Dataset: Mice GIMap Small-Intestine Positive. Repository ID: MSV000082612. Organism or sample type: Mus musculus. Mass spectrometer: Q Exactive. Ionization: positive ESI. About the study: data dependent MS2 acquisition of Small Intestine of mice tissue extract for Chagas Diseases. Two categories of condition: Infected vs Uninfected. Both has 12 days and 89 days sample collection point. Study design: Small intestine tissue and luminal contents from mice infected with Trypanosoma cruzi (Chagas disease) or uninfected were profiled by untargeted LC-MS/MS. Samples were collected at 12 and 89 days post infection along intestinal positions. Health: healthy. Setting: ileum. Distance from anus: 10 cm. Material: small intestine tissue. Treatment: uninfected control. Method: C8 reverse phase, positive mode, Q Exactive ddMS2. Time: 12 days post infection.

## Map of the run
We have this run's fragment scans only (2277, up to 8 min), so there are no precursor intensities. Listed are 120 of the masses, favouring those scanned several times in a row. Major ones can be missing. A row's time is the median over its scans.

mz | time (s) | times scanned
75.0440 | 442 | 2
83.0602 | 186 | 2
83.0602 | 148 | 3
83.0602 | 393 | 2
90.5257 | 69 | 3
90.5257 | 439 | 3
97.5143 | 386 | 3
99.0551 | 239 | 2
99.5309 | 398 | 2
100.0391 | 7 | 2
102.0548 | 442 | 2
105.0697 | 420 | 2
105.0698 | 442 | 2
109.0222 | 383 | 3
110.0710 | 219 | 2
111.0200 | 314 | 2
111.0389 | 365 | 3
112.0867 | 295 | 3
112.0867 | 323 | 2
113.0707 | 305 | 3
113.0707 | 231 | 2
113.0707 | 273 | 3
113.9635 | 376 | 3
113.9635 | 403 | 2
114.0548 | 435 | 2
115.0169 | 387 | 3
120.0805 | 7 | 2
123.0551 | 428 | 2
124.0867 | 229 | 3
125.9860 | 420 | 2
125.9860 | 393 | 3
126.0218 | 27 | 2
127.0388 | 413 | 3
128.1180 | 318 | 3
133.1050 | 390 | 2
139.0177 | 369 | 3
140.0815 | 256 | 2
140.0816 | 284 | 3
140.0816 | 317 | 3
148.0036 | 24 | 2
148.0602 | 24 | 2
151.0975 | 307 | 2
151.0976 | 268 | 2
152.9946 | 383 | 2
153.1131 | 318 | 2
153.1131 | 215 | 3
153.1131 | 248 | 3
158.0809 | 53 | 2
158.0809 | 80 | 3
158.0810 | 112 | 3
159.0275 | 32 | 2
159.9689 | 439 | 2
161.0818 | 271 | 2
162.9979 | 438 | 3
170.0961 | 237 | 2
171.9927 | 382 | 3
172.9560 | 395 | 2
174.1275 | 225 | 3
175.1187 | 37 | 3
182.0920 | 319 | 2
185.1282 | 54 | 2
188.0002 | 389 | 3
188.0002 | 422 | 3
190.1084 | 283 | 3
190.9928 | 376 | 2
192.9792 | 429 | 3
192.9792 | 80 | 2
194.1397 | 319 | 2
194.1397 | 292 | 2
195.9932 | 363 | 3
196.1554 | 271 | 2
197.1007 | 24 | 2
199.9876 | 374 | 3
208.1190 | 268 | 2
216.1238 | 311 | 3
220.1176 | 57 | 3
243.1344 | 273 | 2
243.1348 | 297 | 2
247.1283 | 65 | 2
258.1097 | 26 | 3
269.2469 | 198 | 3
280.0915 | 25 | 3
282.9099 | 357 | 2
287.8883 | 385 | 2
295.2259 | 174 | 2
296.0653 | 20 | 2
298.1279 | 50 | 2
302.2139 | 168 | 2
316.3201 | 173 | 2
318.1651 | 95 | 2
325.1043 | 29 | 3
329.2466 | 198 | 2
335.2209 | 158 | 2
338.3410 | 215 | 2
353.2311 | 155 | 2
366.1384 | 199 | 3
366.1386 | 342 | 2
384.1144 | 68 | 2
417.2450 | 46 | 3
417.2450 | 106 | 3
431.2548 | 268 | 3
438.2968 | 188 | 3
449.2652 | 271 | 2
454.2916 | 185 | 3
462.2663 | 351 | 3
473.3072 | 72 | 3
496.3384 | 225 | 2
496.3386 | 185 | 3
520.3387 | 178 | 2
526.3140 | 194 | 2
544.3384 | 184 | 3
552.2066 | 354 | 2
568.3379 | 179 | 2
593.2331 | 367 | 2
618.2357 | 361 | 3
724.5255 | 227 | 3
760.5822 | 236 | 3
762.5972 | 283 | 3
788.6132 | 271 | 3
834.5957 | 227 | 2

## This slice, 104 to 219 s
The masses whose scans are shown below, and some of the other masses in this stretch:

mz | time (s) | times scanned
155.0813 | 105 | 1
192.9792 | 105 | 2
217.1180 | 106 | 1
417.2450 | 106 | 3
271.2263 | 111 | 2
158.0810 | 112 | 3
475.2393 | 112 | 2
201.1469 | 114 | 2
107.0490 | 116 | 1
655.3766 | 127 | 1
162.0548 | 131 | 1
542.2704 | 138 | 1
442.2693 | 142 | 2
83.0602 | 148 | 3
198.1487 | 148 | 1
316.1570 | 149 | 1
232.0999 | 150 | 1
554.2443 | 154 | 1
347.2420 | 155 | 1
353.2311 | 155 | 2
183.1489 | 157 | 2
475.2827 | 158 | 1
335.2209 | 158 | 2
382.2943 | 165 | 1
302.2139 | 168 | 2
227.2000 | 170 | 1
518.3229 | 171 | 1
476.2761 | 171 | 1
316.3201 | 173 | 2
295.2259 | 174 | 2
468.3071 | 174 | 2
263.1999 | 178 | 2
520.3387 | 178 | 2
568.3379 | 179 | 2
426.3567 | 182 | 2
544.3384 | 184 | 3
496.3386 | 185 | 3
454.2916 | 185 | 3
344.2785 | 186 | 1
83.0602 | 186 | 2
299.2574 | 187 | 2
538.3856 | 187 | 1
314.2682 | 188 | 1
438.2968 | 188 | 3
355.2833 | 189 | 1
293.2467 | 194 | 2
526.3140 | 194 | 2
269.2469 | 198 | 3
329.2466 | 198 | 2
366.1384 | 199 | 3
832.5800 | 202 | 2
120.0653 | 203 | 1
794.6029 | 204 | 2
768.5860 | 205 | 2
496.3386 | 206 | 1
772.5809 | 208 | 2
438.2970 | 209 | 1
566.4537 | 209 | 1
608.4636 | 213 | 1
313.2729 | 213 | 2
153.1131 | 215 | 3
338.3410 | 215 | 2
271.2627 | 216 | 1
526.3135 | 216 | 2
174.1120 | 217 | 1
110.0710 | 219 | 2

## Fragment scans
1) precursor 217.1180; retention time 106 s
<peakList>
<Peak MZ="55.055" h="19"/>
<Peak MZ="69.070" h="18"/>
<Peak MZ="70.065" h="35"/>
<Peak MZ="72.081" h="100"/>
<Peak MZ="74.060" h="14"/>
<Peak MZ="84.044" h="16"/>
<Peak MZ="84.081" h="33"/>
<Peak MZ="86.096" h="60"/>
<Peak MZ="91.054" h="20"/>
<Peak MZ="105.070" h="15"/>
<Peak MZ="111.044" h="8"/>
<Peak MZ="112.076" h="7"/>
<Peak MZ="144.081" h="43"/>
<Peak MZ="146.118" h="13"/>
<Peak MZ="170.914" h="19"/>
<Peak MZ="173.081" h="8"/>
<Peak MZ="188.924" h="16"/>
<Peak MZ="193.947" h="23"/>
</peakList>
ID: The ion is C9H17N2O4+.
Fragment ions:
- 55.055 = C4H7+
- 69.070 = C5H9+
- 70.065 = C4H8N+
- 72.081 = C4H10N+
- 74.060 = C3H8NO+
- 84.044 = C4H6NO+
- 84.081 = C5H10N+
- 86.096 = C5H12N+
- 91.054 = C7H7+
- 105.070 = C8H9+
- 111.044 = C6H7O2+
- 112.076 = C6H10NO+
- 146.118 = C7H16NO2+ (loss of C2HNO2)
- 173.081 = C8H13O4+ (loss of CH4N2)

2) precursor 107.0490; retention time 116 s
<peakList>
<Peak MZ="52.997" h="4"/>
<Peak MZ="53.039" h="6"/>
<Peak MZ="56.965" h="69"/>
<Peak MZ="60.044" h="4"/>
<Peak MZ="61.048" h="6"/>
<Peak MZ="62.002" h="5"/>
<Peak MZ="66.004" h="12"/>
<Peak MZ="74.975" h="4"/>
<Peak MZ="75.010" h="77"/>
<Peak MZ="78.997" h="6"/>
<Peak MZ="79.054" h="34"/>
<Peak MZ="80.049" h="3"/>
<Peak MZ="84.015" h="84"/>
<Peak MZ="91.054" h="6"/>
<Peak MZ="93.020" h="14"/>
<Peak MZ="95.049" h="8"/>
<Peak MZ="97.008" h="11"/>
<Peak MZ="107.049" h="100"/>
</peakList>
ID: The ion is C7H7O+. Much of the strong signal is not assigned to this ion.

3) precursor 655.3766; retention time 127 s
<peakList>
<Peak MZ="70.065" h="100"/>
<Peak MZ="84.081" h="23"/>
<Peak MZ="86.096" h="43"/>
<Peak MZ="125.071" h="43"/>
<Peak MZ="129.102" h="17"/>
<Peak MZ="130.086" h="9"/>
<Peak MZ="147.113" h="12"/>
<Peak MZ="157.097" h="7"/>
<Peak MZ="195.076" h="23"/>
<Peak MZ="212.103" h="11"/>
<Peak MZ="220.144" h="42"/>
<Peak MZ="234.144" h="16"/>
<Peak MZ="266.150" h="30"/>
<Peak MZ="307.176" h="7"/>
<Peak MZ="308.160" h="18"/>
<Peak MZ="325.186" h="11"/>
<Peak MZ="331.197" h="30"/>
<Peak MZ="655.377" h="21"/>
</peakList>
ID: Ion C29H51N8O9+, likely [M+H]+ of C29H50N8O9; structure open.
Fragment ions:
- 70.065 = C4H8N+
- 84.081 = C5H10N+
- 86.096 = C5H12N+
- 125.071 = C6H9N2O+
- 129.102 = C6H13N2O+
- 130.086 = C6H12NO2+
- 147.113 = C6H15N2O2+
- 157.097 = C7H13N2O2+
- 195.076 = C9H11N2O3+
- 212.103 = C9H14N3O3+
- 220.144 = C12H18N3O+
- 234.144 = C9H20N3O4+
- 266.150 = C13H20N3O3+
- 307.176 = C15H23N4O3+
- 308.160 = C15H22N3O4+
- 331.197 = C14H27N4O5+
- 655.377 = precursor

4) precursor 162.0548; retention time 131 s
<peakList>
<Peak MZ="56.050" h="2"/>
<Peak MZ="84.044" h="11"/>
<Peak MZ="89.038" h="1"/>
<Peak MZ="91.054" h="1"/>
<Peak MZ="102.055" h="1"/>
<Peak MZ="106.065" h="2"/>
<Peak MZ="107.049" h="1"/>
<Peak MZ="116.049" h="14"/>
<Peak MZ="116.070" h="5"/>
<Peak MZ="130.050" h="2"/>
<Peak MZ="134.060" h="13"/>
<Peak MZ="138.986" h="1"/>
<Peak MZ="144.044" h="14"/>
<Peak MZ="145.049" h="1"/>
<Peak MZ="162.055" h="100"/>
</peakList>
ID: Ion C9H8NO2+, likely [M+H]+ of C9H7NO2; structure open.
Ranked candidates for C9H7NO2 [M+H]+:
- 2,8-Quinolinediol, O=c1ccc2cccc(O)c2[nH]1, p=0.07
- Quinoline-4,8-diol, Oc1ccnc2c(O)cccc12, p=0.07
- 3-hydroxy-1H-quinolin-2-one, O=c1[nH]c2ccccc2cc1O, p=0.04
- 4,6-Dihydroxyquinoline, O=c1cc[nH]c2ccc(O)cc12, p=0.04
- 1,5-isoquinolinediol, O=c1[nH]ccc2c(O)cccc12, p=0.03
- something else, p=0.75
Fragment ions:
- 89.038 = C7H5+ (loss of C2H3NO2)
- 91.054 = C7H7+ (loss of C2HNO2)
- 106.065 = C7H8N+ (loss of C2O2)
- 107.049 = C7H7O+ (loss of C2HNO)
- 116.049 = C8H6N+ (loss of CH2O2)
- 134.060 = C8H8NO+ (loss of CO)
- 144.044 = C9H6NO+ (loss of H2O)
- 162.055 = precursor

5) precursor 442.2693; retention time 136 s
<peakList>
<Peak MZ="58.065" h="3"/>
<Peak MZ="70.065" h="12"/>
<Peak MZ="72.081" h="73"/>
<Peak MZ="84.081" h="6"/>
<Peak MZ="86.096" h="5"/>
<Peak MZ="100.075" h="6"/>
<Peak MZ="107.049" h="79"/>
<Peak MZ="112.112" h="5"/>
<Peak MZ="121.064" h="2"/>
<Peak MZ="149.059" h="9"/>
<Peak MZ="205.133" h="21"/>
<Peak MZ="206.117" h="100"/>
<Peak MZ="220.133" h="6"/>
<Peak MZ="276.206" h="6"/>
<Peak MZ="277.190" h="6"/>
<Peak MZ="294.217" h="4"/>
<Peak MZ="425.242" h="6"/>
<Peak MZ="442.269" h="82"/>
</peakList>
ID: Ion C25H36N3O4+, likely [M+H]+ of C25H35N3O4; structure open.
Ranked candidates for C25H35N3O4 [M+H]+:
- NCCCCN(CCCNC(=O)CCc1ccc(O)cc1)C(=O)CCc1ccc(O)cc1 (in silico), p=0.17
- O=C(CCc1ccc(O)cc1)NCCCCNCCCNC(=O)CCc1ccc(O)cc1 (in silico), p=0.03
- something else, p=0.80
Fragment ions:
- 70.065 = C4H8N+
- 72.081 = C4H10N+
- 84.081 = C5H10N+
- 86.096 = C5H12N+
- 100.075 = C5H10NO+
- 107.049 = C7H7O+
- 112.112 = C7H14N+
- 149.059 = C9H9O2+
- 205.133 = C12H17N2O+
- 206.117 = C12H16NO2+
- 220.133 = C13H18NO2+
- 276.206 = C16H26N3O+
- 277.190 = C16H25N2O2+
- 294.217 = C16H28N3O2+
- 425.242 = C25H33N2O4+ (loss of NH3)
- 442.269 = precursor

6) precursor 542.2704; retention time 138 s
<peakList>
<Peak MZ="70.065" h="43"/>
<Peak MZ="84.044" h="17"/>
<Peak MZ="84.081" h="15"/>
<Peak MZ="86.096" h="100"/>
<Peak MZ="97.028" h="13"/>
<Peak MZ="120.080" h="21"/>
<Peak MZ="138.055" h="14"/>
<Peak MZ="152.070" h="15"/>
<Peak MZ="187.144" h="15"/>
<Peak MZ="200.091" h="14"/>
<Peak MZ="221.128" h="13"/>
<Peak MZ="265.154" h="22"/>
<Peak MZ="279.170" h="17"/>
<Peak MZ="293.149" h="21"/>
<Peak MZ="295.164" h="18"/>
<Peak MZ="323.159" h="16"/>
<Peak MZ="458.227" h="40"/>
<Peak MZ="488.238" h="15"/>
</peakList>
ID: Ion C25H40N3O10+, likely [M+H]+ of C25H39N3O10; structure open.
Ranked candidates for C25H39N3O10 [M+H]+:
- CCC(C)C(NC(=O)C(NCC(=O)C(O)C(O)C(O)CO)C(C)O)C(=O)NC(Cc1ccccc1)C(=O)O (in silico), p=0.17
- something else, p=0.83
Fragment ions:
- 70.065 = C4H8N+
- 84.044 = C4H6NO+
- 84.081 = C5H10N+
- 86.096 = C5H12N+
- 97.028 = C5H5O2+
- 120.080 = C8H10N+
- 138.055 = C7H8NO2+
- 152.070 = C8H10NO2+
- 187.144 = C9H19N2O2+
- 200.091 = C9H14NO4+
- 221.128 = C12H17N2O2+
- 265.154 = C14H21N2O3+
- 279.170 = C15H23N2O3+
- 293.149 = C15H21N2O4+
- 295.164 = C15H23N2O4+
- 323.159 = C16H23N2O5+
- 458.227 = C24H32N3O6+
- 488.238 = C25H34N3O7+ (loss of 3 H2O)

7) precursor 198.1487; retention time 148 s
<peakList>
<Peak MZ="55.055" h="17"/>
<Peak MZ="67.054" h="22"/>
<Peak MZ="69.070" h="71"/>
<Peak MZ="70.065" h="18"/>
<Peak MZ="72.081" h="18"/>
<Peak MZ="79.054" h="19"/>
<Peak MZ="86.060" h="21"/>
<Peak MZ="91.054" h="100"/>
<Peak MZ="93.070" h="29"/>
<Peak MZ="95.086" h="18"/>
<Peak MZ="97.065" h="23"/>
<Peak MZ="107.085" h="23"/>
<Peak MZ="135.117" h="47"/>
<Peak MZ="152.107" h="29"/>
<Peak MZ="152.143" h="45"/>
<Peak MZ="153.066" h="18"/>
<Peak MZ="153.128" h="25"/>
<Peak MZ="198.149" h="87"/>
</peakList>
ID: The ion is C11H20NO2+.
Fragment ions:
- 55.055 = C4H7+
- 67.054 = C5H7+
- 69.070 = C5H9+
- 70.065 = C4H8N+
- 72.081 = C4H10N+
- 79.054 = C6H7+
- 86.060 = C4H8NO+
- 91.054 = C7H7+
- 93.070 = C7H9+
- 95.086 = C7H11+
- 97.065 = C6H9O+
- 107.085 = C8H11+ (loss of C3H9NO2)
- 135.117 = C10H15+ (loss of CH5NO2)
- 152.107 = C9H14NO+ (loss of C2H6O)
- 152.143 = C10H18N+ (loss of CH2O2)
- 153.128 = C10H17O+ (loss of CH3NO)
- 198.149 = precursor

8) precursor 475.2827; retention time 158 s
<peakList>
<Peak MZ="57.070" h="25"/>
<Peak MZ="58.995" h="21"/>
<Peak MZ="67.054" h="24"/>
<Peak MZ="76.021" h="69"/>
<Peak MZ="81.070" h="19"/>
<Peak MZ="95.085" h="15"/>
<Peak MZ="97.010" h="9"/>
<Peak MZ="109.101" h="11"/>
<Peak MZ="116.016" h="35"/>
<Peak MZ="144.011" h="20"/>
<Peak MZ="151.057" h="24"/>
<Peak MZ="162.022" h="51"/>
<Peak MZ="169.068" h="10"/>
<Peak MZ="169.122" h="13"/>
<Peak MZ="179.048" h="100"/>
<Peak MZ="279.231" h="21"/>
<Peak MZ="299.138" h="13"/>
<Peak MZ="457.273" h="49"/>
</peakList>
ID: Ion formula probably C23H43N2O6S+. Class: Carboxylic acids and derivatives.
Fragment ions:
- 57.070 = C4H9+
- 58.995 = C2H3S+
- 67.054 = C5H7+
- 76.021 = C2H6NS+
- 81.070 = C6H9+
- 95.085 = C7H11+
- 97.010 = C5H5S+
- 109.101 = C8H13+
- 116.016 = C4H6NOS+
- 144.011 = C5H6NO2S+
- 151.057 = C9H11S+
- 162.022 = C5H8NO3S+
- 169.068 = C9H13OS+
- 169.122 = C10H17O2+
- 279.231 = C18H31O2+
- 457.273 = C23H41N2O5S+ (loss of H2O)

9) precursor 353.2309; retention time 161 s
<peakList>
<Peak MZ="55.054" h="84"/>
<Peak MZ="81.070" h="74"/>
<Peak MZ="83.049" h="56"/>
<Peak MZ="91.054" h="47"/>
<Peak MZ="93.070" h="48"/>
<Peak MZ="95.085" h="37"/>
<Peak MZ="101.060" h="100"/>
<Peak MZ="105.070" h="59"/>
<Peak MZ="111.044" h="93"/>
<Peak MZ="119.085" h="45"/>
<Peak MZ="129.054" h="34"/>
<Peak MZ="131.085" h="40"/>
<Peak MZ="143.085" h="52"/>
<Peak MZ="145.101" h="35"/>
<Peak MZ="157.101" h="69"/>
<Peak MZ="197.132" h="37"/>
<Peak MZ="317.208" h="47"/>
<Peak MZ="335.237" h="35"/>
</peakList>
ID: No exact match. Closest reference: a known compound, CCC=CCC(O)C=CC1C(O)CC2OC(=CCCCC(=O)O)CC21 ([M+H]+ 351.2166), shifted by +2.0157 (+H2). Likely C20H32O5, observed as [M+H]+. The formula is firmer than the structure.
Fragment ions:
- 55.054 = C4H7+
- 81.070 = C6H9+
- 83.049 = C5H7O+
- 91.054 = C7H7+
- 93.070 = C7H9+
- 95.085 = C7H11+
- 101.060 = C5H9O2+
- 105.070 = C8H9+
- 111.044 = C6H7O2+
- 119.085 = C9H11+
- 129.054 = C6H9O3+
- 131.085 = C10H11+
- 143.085 = C11H11+
- 145.101 = C11H13+
- 157.101 = C12H13+

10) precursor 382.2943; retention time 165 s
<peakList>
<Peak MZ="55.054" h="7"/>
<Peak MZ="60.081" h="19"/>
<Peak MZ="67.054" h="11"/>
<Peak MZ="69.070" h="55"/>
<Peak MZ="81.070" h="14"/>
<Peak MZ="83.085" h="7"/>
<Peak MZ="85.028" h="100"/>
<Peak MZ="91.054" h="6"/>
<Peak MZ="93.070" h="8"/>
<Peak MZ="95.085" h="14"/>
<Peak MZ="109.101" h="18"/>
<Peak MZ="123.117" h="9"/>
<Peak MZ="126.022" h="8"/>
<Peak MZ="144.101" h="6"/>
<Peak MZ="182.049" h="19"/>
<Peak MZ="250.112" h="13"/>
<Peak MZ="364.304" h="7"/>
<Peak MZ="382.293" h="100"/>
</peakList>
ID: The ion is C22H40NO4+.
Fragment ions:
- 55.054 = C4H7+
- 60.081 = C3H10N+
- 67.054 = C5H7+
- 69.070 = C5H9+
- 81.070 = C6H9+
- 83.085 = C6H11+
- 85.028 = C4H5O2+
- 91.054 = C7H7+
- 93.070 = C7H9+
- 95.085 = C7H11+
- 109.101 = C8H13+
- 123.117 = C9H15+
- 144.101 = C7H14NO2+
- 382.293 = precursor

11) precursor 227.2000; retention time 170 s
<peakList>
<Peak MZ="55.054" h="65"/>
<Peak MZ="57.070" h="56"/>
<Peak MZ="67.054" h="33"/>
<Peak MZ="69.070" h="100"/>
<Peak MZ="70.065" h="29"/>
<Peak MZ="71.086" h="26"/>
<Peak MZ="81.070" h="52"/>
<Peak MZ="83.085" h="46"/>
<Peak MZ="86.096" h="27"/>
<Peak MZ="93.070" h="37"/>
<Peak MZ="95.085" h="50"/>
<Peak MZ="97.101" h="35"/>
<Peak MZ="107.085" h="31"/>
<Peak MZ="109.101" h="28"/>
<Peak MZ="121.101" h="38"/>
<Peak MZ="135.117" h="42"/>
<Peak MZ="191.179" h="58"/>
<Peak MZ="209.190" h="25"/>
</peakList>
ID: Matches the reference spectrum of FA 14:1: C14H26O2, ion [M+H]+.
Fragment ions:
- 55.054 = C4H7+
- 57.070 = C4H9+
- 67.054 = C5H7+
- 69.070 = C5H9+
- 71.086 = C5H11+
- 81.070 = C6H9+
- 83.085 = C6H11+
- 93.070 = C7H9+
- 95.085 = C7H11+
- 97.101 = C7H13+
- 107.085 = C8H11+
- 109.101 = C8H13+
- 121.101 = C9H13+
- 191.179 = C14H23+ (loss of 2 H2O)
- 209.190 = C14H25O+ (loss of H2O)

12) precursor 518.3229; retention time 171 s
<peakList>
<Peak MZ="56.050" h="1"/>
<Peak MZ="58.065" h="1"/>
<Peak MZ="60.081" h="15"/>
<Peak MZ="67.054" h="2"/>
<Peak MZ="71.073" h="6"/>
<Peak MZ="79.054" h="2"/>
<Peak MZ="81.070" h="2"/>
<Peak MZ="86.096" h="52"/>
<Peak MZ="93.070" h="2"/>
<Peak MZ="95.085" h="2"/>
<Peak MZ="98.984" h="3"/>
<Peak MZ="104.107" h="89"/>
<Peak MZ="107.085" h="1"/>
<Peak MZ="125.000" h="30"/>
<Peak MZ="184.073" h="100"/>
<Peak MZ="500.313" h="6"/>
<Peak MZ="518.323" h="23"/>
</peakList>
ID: The ion is C24H50NNaO7P+. Another ion of the same compound would help confirm this.
Fragment ions:
- 60.081 = C3H10N+
- 86.096 = C5H12N+
- 104.107 = C5H14NO+
- 518.323 = precursor

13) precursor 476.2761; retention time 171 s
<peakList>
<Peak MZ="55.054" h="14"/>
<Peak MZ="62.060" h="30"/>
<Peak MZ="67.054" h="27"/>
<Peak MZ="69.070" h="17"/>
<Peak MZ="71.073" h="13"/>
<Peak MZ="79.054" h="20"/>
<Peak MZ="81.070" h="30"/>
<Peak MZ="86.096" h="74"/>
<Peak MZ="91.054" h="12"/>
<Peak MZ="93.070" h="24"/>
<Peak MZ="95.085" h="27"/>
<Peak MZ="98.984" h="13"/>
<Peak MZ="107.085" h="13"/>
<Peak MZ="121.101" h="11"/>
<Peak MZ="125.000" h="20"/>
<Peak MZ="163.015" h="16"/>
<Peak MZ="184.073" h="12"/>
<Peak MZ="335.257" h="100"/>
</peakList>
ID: The ion is C23H43NO7P+.
Fragment ions:
- 55.054 = C4H7+
- 62.060 = C2H8NO+
- 67.054 = C5H7+
- 69.070 = C5H9+
- 79.054 = C6H7+
- 81.070 = C6H9+
- 86.096 = C5H12N+
- 91.054 = C7H7+
- 93.070 = C7H9+
- 95.085 = C7H11+
- 98.984 = H4O4P+
- 107.085 = C8H11+
- 121.101 = C9H13+
- 125.000 = C2H6O4P+
- 163.015 = C5H8O4P+
- 184.073 = C5H15NO4P+
- 335.257 = C21H35O3+

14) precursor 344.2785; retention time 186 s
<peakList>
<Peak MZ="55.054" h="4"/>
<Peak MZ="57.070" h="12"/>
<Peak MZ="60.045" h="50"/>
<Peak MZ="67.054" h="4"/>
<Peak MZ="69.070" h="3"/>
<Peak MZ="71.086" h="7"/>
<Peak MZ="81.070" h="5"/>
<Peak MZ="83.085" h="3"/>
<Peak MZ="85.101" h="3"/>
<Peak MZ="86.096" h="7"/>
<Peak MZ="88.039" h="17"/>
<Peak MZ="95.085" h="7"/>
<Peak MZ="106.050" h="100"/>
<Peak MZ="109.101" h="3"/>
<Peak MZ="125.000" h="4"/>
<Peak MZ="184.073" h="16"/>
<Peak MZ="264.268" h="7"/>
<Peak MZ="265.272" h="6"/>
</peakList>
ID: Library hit: Ser-C16:0; C19H37NO4; [M+H]+; CCCCCCCCCCCCCCCC(=O)NC(CO)C(=O)O. The spectrum does not place double bonds or branches.
Fragment ions:
- 55.054 = C4H7+
- 57.070 = C4H9+
- 60.045 = C2H6NO+
- 67.054 = C5H7+
- 69.070 = C5H9+
- 71.086 = C5H11+
- 81.070 = C6H9+
- 83.085 = C6H11+
- 85.101 = C6H13+
- 88.039 = C3H6NO2+
- 95.085 = C7H11+
- 106.050 = C3H8NO3+
- 109.101 = C8H13+

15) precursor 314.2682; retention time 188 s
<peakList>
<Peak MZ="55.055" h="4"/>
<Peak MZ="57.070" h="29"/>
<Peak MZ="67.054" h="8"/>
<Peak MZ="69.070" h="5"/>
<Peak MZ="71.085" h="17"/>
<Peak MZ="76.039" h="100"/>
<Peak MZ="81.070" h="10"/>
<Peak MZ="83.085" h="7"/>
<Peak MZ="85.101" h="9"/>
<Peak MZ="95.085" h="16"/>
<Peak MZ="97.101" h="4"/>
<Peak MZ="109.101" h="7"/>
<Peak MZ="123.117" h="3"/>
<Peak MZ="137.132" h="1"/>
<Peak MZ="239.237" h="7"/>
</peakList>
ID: [M+H]+ of N-palmitoylglycine (C18H35NO3); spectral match. CCCCCCCCCCCCCCCC(=O)NCC(=O)O Chain, branch and double-bond positions are not determined.
Fragment ions:
- 55.055 = C4H7+
- 57.070 = C4H9+
- 67.054 = C5H7+
- 69.070 = C5H9+
- 71.085 = C5H11+
- 76.039 = C2H6NO2+
- 81.070 = C6H9+
- 83.085 = C6H11+
- 85.101 = C6H13+
- 95.085 = C7H11+
- 97.101 = C7H13+
- 109.101 = C8H13+
- 123.117 = C9H15+

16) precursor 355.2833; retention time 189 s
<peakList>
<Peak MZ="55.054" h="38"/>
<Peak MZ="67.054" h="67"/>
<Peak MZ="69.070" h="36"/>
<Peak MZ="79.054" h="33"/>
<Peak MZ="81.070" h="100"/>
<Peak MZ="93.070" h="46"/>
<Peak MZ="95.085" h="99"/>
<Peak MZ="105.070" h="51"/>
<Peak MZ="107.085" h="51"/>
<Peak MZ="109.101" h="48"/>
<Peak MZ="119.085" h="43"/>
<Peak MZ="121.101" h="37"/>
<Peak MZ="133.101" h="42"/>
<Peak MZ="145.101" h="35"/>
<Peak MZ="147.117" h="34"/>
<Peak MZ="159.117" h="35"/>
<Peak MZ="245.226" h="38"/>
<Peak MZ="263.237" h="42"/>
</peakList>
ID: The ion is C21H39O4+.
Fragment ions:
- 55.054 = C4H7+
- 67.054 = C5H7+
- 69.070 = C5H9+
- 79.054 = C6H7+
- 81.070 = C6H9+
- 93.070 = C7H9+
- 95.085 = C7H11+
- 105.070 = C8H9+
- 107.085 = C8H11+
- 109.101 = C8H13+
- 119.085 = C9H11+
- 121.101 = C9H13+
- 133.101 = C10H13+
- 145.101 = C11H13+
- 147.117 = C11H15+
- 159.117 = C12H15+
- 245.226 = C18H29+
- 263.237 = C18H31O+ (loss of C3H8O3)

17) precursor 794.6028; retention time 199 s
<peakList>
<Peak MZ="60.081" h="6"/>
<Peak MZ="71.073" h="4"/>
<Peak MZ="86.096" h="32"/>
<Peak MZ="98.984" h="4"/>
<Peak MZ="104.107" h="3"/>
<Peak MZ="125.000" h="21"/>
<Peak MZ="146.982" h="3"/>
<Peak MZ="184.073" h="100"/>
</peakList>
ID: Ion C46H85NO7P+, likely [M+H]+ of C46H84NO7P; structure open. Class: Glycerophospholipids.
Fragment ions:
- 60.081 = C3H10N+
- 86.096 = C5H12N+
- 125.000 = C2H6O4P+
- 184.073 = C5H15NO4P+

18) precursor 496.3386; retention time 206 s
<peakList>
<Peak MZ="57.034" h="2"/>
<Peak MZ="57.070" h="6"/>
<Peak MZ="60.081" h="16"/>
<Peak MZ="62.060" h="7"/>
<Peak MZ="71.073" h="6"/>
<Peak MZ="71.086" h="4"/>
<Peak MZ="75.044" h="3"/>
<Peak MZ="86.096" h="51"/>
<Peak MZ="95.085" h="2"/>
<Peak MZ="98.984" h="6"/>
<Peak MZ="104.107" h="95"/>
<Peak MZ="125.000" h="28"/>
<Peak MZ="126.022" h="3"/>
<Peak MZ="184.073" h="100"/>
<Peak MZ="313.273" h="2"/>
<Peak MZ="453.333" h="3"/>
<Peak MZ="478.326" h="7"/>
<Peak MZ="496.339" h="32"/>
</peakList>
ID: Level 3: LPC 16:0 | C24H50NO7P | [M+H]+.
Fragment ions:
- 57.070 = C4H9+
- 60.081 = C3H10N+
- 62.060 = C2H8NO+
- 86.096 = C5H12N+
- 98.984 = H4O4P+
- 104.107 = C5H14NO+
- 125.000 = C2H6O4P+
- 184.073 = C5H15NO4P+
- 496.339 = precursor

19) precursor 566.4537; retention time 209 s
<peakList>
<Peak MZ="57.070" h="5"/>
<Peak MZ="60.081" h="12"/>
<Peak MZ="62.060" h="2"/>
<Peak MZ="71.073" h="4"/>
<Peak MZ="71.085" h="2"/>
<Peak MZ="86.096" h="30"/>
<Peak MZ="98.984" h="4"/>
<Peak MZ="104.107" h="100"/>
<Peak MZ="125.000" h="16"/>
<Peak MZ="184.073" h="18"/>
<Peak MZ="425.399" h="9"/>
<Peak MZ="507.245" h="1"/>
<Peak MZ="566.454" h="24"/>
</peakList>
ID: Ion C30H65NO6P+, likely [M+H]+ of C30H64NO6P; structure open.
Fragment ions:
- 57.070 = C4H9+
- 60.081 = C3H10N+
- 86.096 = C5H12N+
- 98.984 = H4O4P+
- 104.107 = C5H14NO+
- 125.000 = C2H6O4P+
- 184.073 = C5H15NO4P+
- 425.399 = C27H53O3+
- 566.454 = precursor

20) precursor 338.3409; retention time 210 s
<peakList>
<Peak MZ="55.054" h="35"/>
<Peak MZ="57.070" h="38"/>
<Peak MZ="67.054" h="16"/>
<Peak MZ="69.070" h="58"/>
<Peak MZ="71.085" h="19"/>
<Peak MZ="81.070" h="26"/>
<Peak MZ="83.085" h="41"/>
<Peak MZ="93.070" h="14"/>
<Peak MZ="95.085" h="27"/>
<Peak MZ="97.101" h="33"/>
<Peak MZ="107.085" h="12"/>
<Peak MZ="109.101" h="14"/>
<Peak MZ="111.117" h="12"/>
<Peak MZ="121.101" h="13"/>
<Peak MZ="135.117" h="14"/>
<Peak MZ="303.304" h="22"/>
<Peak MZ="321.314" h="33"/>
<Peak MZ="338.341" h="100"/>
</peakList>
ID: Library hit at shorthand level: FA 22:1 amide | C22H43NO | [M+H]+.
Fragment ions:
- 55.054 = C4H7+
- 57.070 = C4H9+
- 67.054 = C5H7+
- 69.070 = C5H9+
- 71.085 = C5H11+
- 81.070 = C6H9+
- 83.085 = C6H11+
- 93.070 = C7H9+
- 95.085 = C7H11+
- 97.101 = C7H13+
- 107.085 = C8H11+
- 109.101 = C8H13+
- 111.117 = C8H15+
- 121.101 = C9H13+
- 135.117 = C10H15+
- 303.304 = C22H39+ (loss of H2O + NH3)
- 321.314 = C22H41O+ (loss of NH3)
- 338.341 = precursor

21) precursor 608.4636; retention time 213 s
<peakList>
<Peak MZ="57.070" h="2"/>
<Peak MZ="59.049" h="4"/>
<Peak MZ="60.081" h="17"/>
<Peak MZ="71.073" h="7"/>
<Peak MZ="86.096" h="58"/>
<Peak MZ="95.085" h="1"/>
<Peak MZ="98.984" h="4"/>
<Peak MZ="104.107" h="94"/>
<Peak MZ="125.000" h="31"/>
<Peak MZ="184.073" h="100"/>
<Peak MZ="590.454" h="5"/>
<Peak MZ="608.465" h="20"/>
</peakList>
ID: Level 3: LPC 24:0 | C32H66NO7P | [M+H]+.
Fragment ions:
- 60.081 = C3H10N+
- 86.096 = C5H12N+
- 104.107 = C5H14NO+
- 125.000 = C2H6O4P+
- 184.073 = C5H15NO4P+
- 590.454 = C32H65NO6P+ (loss of H2O)
- 608.465 = precursor

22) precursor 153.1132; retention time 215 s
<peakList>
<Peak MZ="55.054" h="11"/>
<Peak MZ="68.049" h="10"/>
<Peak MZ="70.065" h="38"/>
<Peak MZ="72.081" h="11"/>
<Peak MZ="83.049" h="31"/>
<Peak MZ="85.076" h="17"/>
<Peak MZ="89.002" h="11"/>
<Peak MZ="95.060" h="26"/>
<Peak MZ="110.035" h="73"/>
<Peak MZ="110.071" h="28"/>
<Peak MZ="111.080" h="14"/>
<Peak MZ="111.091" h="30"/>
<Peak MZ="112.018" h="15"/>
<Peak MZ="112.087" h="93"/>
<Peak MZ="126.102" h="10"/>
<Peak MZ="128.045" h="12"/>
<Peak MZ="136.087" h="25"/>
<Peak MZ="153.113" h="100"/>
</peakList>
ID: The ion is C7H13N4+.
Fragment ions:
- 55.054 = C4H7+ (loss of C3H6N4)
- 68.049 = C4H6N+ (loss of C3H7N3)
- 70.065 = C4H8N+ (loss of C3H5N3)
- 72.081 = C4H10N+ (loss of C3H3N3)
- 85.076 = C4H9N2+ (loss of C3H4N2)
- 95.060 = C5H7N2+ (loss of C2H6N2)
- 110.071 = C5H8N3+ (loss of C2H5N)
- 111.091 = C6H11N2+ (loss of CH2N2)
- 112.087 = C5H10N3+ (loss of C2H3N)
- 126.102 = C6H12N3+ (loss of HCN)
- 136.087 = C7H10N3+ (loss of NH3)
- 153.113 = precursor

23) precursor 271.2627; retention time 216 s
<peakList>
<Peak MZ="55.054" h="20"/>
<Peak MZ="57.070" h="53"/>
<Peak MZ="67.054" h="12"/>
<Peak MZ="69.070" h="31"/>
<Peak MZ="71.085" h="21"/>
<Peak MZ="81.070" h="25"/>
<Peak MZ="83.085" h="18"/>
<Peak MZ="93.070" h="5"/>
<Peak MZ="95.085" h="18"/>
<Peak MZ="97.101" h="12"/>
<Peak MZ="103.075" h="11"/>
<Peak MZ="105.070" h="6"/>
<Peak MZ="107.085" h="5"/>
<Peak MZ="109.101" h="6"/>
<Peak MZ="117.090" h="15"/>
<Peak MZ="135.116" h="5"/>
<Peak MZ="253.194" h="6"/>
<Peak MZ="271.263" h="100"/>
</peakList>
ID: Ion C17H35O2+, likely [M+H]+ of C17H34O2; structure open.
Fragment ions:
- 55.054 = C4H7+
- 57.070 = C4H9+
- 67.054 = C5H7+
- 69.070 = C5H9+
- 71.085 = C5H11+
- 81.070 = C6H9+
- 83.085 = C6H11+
- 93.070 = C7H9+
- 95.085 = C7H11+
- 97.101 = C7H13+
- 103.075 = C5H11O2+
- 107.085 = C8H11+
- 109.101 = C8H13+
- 117.090 = C6H13O2+
- 135.116 = C10H15+
- 271.263 = precursor

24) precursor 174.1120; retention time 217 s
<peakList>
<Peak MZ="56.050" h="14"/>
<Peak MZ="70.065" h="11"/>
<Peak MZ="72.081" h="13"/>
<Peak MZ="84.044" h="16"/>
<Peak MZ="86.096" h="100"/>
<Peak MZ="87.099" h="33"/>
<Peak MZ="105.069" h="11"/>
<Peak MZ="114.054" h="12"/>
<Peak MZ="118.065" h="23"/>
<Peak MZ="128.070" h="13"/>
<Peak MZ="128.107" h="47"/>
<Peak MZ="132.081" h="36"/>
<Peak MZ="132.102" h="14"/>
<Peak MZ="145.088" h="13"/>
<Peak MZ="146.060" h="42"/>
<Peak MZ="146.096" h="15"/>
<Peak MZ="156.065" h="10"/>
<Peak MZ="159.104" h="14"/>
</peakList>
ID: Ion C8H16NO3+, likely [M+H]+ of C8H15NO3; structure open.
Ranked candidates for C8H15NO3 [M+H]+:
- N-acetyl-l-leucine, CC(=O)NC(CC(C)C)C(=O)O, p=0.31
- N-Acetyl-allo-isoleucine, CCC(C)C(NC(C)=O)C(=O)O, p=0.16
- N-acetyl-d-norleucine, CCCCC(NC(C)=O)C(=O)O, p=0.05
- something else, p=0.48
Fragment ions:
- 56.050 = C3H6N+
- 70.065 = C4H8N+
- 72.081 = C4H10N+
- 84.044 = C4H6NO+ (loss of C4H10O2)
- 86.096 = C5H12N+ (loss of C3H4O3)
- 114.054 = C5H8NO2+ (loss of C3H8O)
- 128.070 = C6H10NO2+ (loss of C2H6O)
- 128.107 = C7H14NO+ (loss of CH2O2)
- 132.102 = C6H14NO2+ (loss of C2H2O)

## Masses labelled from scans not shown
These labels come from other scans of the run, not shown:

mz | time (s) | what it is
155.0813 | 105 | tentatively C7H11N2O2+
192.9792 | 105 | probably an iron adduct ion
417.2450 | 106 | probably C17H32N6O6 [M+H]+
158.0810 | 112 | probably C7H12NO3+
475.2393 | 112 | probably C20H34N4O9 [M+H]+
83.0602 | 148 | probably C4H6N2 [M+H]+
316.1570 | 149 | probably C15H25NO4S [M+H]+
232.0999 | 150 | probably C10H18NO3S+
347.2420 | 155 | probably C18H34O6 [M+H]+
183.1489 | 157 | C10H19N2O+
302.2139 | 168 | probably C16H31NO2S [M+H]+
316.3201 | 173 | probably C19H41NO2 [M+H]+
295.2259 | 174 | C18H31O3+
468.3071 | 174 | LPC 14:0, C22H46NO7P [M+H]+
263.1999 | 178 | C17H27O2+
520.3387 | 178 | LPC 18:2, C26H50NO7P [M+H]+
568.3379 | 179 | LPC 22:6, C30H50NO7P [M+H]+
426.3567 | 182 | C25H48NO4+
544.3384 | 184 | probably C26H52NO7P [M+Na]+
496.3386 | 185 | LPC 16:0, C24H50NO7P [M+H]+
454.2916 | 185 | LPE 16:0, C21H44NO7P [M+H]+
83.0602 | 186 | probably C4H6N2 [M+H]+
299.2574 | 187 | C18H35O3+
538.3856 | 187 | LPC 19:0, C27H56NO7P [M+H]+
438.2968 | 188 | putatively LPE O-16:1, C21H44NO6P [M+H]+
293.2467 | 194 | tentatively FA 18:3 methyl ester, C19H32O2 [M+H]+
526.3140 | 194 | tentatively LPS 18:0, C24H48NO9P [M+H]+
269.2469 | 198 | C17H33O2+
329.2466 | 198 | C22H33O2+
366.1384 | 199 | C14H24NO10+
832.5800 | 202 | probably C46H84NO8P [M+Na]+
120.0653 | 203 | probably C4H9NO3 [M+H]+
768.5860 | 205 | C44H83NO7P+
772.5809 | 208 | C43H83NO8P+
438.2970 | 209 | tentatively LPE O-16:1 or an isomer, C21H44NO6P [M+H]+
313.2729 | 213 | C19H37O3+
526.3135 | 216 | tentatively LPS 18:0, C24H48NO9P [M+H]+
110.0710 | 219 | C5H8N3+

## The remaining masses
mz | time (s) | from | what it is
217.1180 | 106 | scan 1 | C9H17N2O4+
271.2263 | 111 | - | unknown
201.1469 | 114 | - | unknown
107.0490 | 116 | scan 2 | probably C7H7O+ (the spectrum may be mixed)
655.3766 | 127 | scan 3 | probably C29H50N8O9 [M+H]+
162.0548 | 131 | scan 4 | probably C9H7NO2 [M+H]+
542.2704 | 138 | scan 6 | probably C25H39N3O10 [M+H]+
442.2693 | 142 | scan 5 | probably C25H35N3O4 [M+H]+
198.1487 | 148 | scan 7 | C11H20NO2+
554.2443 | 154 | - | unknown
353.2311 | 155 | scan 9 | probably C20H32O5 [M+H]+
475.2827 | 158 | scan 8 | tentatively C23H43N2O6S+
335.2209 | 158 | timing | probably [M+H-H2O]+ of the molecule that gives 353.2311 (C20H32O5)
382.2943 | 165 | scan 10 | C22H40NO4+
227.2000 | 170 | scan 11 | putatively FA 14:1, C14H26O2 [M+H]+
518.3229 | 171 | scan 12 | probably C24H50NNaO7P+
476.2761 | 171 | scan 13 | C23H43NO7P+
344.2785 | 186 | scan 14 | putatively Ser-C16:0 or an isomer, C19H37NO4 [M+H]+
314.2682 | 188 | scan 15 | putatively N-palmitoylglycine or an isomer, C18H35NO3 [M+H]+
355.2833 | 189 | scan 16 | C21H39O4+
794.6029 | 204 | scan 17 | probably C46H84NO7P [M+H]+
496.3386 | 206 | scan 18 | LPC 16:0, C24H50NO7P [M+H]+
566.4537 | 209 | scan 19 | probably C30H64NO6P [M+H]+
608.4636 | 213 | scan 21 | LPC 24:0, C32H66NO7P [M+H]+
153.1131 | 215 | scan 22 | C7H13N4+
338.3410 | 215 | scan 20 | putatively FA 22:1 amide, C22H43NO [M+H]+, usually a lab contaminant
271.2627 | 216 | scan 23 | probably C17H34O2 [M+H]+
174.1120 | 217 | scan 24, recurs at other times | probably C8H15NO3 [M+H]+ (perhaps background, or a peak's tail)

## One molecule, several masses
- At 155 s, 2 masses probably come from one molecule, C20H32O5: 353.2311 [M+H]+ and 335.2209 [M+H-H2O]+.